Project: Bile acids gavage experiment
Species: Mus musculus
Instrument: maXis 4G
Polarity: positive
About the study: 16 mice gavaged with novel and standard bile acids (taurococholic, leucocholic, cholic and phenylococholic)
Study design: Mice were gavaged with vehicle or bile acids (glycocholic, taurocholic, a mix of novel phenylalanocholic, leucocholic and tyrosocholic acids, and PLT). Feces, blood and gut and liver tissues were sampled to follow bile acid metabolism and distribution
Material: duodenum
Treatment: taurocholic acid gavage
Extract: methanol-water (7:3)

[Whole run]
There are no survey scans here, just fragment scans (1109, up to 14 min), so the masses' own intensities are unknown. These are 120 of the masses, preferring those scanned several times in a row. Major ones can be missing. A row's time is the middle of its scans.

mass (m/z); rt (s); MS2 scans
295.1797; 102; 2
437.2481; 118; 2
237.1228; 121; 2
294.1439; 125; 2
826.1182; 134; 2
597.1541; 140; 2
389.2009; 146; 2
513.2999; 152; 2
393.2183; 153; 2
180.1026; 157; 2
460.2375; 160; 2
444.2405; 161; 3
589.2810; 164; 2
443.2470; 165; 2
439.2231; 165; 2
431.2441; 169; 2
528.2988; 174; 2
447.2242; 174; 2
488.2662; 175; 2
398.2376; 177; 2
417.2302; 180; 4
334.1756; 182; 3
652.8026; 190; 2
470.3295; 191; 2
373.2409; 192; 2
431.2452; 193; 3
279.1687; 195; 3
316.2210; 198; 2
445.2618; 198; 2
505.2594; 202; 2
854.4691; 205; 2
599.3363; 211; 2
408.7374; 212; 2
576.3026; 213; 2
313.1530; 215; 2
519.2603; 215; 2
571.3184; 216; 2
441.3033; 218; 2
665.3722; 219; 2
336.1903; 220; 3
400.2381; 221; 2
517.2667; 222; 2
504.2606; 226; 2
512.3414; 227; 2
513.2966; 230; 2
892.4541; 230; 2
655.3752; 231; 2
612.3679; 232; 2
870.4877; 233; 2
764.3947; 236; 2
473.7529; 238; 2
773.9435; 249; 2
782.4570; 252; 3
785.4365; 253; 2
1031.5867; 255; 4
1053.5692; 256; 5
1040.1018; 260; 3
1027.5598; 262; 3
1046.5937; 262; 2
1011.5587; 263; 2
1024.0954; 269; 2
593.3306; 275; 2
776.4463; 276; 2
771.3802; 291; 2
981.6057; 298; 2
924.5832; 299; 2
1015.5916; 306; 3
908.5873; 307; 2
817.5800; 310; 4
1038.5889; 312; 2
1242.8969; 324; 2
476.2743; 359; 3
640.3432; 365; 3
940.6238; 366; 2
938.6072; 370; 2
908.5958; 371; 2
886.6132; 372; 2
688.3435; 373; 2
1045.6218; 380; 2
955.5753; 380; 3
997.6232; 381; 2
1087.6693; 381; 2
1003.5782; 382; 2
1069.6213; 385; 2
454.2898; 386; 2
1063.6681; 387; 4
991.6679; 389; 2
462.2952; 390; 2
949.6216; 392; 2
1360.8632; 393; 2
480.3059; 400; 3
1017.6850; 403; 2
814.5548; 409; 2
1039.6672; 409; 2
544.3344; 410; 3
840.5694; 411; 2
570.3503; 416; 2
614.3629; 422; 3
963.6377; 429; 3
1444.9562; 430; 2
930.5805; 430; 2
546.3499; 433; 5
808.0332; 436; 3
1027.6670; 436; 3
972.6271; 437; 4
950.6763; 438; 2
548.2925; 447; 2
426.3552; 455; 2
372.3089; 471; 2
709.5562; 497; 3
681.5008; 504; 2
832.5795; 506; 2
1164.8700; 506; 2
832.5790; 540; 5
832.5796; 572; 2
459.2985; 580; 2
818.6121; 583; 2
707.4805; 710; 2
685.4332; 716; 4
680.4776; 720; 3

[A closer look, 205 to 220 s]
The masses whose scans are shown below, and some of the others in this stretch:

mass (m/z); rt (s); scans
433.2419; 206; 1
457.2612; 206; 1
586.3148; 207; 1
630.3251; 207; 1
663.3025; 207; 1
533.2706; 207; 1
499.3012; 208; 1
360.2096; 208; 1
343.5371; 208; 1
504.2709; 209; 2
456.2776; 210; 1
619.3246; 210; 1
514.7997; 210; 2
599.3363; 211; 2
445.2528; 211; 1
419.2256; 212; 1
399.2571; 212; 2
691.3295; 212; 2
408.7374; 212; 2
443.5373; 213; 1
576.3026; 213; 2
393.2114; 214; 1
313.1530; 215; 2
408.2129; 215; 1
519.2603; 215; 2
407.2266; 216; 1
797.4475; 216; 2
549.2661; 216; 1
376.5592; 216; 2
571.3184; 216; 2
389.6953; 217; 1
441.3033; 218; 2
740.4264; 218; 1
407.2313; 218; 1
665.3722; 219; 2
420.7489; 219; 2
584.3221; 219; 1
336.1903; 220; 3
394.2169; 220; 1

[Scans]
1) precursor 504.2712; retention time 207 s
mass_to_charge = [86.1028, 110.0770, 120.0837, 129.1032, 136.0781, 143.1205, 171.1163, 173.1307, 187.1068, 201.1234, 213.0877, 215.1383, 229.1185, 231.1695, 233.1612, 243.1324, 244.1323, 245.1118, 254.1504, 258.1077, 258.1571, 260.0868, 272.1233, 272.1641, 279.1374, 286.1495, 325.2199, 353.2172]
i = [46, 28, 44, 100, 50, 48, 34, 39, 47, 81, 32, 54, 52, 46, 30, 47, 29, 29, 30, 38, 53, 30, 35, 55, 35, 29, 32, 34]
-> By mass alone: 171.1163 C13H15+. No confident formula. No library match.

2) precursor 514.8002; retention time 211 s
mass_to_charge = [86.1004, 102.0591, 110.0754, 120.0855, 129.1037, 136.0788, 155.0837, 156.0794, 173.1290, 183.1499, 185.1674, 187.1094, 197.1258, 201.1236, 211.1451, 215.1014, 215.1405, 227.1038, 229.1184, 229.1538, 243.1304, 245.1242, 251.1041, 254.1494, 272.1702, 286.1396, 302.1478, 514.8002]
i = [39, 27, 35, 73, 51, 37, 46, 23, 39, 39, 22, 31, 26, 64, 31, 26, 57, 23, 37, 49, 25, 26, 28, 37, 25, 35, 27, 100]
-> No confident formula. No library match.

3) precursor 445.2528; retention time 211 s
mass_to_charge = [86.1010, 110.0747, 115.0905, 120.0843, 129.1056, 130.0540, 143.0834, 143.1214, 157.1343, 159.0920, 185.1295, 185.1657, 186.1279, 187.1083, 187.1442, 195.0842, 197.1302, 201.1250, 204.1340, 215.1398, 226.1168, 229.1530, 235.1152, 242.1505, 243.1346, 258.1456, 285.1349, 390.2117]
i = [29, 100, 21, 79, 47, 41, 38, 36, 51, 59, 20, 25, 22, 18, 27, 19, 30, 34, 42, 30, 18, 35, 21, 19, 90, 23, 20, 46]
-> By mass alone: 159.0920 C10H11N2+, 157.1343 C8H17N2O+. No confident formula. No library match.

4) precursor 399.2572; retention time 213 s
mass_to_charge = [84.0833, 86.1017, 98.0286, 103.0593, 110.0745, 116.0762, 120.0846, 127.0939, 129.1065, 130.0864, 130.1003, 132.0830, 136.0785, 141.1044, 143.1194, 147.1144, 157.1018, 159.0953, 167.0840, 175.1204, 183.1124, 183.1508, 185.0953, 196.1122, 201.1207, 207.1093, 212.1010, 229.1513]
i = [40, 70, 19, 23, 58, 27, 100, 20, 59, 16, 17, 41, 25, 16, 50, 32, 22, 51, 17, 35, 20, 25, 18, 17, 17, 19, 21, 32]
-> Best ion formula, uncertain: C19H35N4O5+. A better scan would help confirm this. Much of the strong signal is not assigned to this ion.

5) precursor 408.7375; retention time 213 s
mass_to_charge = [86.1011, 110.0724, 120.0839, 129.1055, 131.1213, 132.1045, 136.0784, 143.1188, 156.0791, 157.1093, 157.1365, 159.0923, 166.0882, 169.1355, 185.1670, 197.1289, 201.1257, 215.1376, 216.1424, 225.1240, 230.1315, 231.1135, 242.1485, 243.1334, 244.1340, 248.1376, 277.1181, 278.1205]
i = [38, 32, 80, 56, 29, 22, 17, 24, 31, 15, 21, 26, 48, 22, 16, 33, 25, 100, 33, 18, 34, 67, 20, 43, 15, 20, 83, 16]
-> By mass alone: 159.0923 C10H11N2+, 143.1188 C7H15N2O+. No confident formula. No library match.

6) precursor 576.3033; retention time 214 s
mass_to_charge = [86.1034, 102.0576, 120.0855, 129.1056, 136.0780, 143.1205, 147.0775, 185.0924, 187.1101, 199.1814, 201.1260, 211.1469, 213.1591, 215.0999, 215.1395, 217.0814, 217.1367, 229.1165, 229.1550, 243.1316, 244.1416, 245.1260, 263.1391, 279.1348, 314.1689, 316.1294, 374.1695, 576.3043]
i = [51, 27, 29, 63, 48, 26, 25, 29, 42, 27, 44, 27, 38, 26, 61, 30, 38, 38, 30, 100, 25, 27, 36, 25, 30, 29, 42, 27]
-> Likely formula C25H45N5O8S ([M+H]+, ion C25H46N5O8S+). Likely class: Carboxylic acids and derivatives. A better scan would help confirm this.
Structure candidates for C25H45N5O8S [M+H]+, most likely first: CSCCC(NC(=O)C(CC(C)C)NC(=O)C(CC(=O)O)NC(=O)C(NC(=O)C(N)C(C)C)C(C)C)C(=O)O (in silico): 7%; CCC(C)C(NC(=O)C(CC(=O)O)NC(=O)C(NC(=O)C(N)C(C)C)C(C)C)C(=O)NC(CCSC)C(=O)O (in silico): 4%; other: 89%

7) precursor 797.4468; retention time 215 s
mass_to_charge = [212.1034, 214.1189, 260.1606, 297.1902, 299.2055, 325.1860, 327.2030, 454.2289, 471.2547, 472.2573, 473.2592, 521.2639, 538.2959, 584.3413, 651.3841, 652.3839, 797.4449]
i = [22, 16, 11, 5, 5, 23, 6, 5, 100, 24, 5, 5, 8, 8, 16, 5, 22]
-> Likely formula C35H60N10O11 ([M+H]+, ion C35H61N10O11+).

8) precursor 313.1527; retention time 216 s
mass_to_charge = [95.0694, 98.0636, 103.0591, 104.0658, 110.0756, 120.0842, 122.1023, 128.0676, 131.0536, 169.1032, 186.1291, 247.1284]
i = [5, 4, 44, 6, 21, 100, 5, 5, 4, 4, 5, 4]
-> Likely formula C18H20N2O3 ([M+H]+, ion C18H21N2O3+). Much of the strong signal is not assigned to this ion.

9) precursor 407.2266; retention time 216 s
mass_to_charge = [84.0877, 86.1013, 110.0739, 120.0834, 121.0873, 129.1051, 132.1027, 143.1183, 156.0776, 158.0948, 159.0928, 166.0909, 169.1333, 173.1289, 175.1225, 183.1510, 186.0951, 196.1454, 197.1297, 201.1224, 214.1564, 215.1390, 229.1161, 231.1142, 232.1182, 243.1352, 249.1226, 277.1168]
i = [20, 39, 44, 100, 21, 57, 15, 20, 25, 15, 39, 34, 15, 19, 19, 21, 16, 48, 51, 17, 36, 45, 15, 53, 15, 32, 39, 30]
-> Likely formula C20H30N4O5 ([M+H]+, ion C20H31N4O5+).

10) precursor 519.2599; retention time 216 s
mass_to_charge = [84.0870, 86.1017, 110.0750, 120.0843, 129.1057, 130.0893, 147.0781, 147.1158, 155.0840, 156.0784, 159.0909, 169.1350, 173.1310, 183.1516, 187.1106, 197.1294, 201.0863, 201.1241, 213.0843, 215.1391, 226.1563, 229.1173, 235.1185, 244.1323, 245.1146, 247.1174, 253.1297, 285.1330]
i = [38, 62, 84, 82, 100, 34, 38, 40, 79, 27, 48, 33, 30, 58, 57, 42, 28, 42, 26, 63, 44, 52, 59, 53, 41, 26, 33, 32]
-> By mass alone: 159.0909 C10H11N2+. No confident formula. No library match.

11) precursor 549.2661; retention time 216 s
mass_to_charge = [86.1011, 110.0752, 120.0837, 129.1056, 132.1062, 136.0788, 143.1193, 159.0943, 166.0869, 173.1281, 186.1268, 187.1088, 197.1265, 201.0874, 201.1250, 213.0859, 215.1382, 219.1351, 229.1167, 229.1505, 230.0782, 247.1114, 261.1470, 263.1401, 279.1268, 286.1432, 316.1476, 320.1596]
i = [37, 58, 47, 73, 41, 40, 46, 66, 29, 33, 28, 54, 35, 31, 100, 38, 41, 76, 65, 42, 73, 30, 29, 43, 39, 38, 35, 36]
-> Best ion formula, uncertain: C29H41O10+. A better scan would help confirm this. Much of the strong signal is not assigned to this ion.

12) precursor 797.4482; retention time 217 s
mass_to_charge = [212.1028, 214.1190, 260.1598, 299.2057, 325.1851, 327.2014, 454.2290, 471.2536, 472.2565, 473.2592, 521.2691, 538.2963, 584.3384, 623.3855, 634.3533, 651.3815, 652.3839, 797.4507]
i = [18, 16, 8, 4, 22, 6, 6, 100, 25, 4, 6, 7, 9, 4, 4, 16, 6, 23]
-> Likely formula C35H60N10O11 ([M+H]+, ion C35H61N10O11+).

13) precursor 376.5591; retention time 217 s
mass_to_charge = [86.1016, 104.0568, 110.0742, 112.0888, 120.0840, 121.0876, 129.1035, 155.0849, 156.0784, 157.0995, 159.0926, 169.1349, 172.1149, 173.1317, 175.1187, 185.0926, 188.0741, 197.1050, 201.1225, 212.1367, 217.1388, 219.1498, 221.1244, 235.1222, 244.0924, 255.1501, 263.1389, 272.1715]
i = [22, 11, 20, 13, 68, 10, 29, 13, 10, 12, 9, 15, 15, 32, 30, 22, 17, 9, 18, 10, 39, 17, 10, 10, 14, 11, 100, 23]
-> By mass alone: 173.1317 C13H17+, 155.0849 C12H11+. No confident formula. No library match.

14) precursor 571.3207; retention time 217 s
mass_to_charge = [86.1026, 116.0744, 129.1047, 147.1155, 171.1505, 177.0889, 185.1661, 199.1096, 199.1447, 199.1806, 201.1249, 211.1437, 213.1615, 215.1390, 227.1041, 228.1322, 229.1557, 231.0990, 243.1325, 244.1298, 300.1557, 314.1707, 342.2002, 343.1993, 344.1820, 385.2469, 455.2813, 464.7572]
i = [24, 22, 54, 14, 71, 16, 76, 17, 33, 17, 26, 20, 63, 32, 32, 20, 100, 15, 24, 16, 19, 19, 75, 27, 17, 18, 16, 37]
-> Best ion formula, uncertain: C29H43N6O6+. Another ion of the same compound would help confirm this.

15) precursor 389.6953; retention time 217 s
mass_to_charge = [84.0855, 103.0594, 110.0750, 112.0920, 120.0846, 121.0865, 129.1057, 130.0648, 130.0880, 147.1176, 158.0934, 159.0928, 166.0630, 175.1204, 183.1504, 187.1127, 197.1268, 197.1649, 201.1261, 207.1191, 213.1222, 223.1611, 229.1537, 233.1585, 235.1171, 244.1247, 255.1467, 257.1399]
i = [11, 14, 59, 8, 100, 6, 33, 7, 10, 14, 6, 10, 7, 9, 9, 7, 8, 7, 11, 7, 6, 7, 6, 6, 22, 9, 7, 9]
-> By mass alone: 147.1176 C11H15+, 130.0648 C9H8N+. No confident formula. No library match.

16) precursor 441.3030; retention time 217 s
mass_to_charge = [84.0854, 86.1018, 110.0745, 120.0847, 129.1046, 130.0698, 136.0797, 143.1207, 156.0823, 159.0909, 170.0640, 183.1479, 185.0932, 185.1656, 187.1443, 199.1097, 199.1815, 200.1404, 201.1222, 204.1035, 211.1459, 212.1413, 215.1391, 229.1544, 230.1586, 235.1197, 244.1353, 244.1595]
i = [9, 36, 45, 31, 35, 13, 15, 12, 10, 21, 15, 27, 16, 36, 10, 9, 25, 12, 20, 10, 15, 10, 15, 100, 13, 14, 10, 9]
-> Likely formula C22H40N4O5 ([M+H]+, ion C22H41N4O5+).

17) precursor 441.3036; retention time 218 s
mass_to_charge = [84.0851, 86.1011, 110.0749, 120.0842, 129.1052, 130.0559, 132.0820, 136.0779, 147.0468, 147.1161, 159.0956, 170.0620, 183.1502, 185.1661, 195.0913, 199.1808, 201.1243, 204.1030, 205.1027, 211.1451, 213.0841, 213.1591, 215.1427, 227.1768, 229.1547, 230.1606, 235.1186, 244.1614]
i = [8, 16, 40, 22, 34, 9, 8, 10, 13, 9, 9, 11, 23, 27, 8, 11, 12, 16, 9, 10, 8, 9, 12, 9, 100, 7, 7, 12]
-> Likely formula C22H40N4O5 ([M+H]+, ion C22H41N4O5+).

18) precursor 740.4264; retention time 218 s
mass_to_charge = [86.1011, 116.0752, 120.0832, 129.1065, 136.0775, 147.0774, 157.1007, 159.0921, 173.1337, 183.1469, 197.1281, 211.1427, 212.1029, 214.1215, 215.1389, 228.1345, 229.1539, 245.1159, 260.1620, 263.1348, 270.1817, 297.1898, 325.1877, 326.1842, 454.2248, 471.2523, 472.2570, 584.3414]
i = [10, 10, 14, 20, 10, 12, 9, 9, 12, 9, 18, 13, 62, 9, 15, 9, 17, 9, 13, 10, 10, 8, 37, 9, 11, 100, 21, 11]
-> Likely formula C33H57N9O10 ([M+H]+, ion C33H58N9O10+).

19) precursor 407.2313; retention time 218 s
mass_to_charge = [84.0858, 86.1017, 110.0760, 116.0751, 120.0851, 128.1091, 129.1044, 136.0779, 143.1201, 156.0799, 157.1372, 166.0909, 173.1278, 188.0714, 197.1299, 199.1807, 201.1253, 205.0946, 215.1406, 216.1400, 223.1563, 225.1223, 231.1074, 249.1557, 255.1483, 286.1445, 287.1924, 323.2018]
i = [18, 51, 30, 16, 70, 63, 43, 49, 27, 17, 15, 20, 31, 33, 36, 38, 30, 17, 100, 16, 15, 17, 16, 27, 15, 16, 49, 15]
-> No confident formula. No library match.

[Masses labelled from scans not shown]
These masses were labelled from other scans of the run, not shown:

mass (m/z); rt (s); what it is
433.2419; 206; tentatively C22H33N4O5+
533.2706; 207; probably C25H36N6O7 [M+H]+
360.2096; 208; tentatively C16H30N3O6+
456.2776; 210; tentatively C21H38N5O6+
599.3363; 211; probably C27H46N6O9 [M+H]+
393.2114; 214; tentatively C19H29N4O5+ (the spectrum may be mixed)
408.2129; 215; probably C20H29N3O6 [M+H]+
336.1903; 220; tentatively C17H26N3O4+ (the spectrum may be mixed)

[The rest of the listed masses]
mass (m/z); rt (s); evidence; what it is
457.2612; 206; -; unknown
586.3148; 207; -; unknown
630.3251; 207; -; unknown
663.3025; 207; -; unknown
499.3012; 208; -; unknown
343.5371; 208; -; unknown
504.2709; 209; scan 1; unknown
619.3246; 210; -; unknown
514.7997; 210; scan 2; unknown
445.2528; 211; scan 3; unknown
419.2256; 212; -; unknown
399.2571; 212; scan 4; tentatively C19H35N4O5+ (the spectrum may be mixed)
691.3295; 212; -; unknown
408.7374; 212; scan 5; unknown
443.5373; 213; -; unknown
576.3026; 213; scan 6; probably C25H45N5O8S [M+H]+
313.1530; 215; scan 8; probably C18H20N2O3 [M+H]+ (the spectrum may be mixed)
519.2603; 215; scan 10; unknown
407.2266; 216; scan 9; probably C20H30N4O5 [M+H]+
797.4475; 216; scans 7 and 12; probably C35H60N10O11 [M+H]+
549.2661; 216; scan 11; tentatively C29H41O10+ (the spectrum may be mixed)
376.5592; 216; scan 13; unknown
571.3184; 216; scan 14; tentatively C29H43N6O6+
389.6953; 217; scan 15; unknown
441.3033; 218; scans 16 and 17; probably C22H40N4O5 [M+H]+
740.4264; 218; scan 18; probably C33H57N9O10 [M+H]+
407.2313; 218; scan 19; unknown
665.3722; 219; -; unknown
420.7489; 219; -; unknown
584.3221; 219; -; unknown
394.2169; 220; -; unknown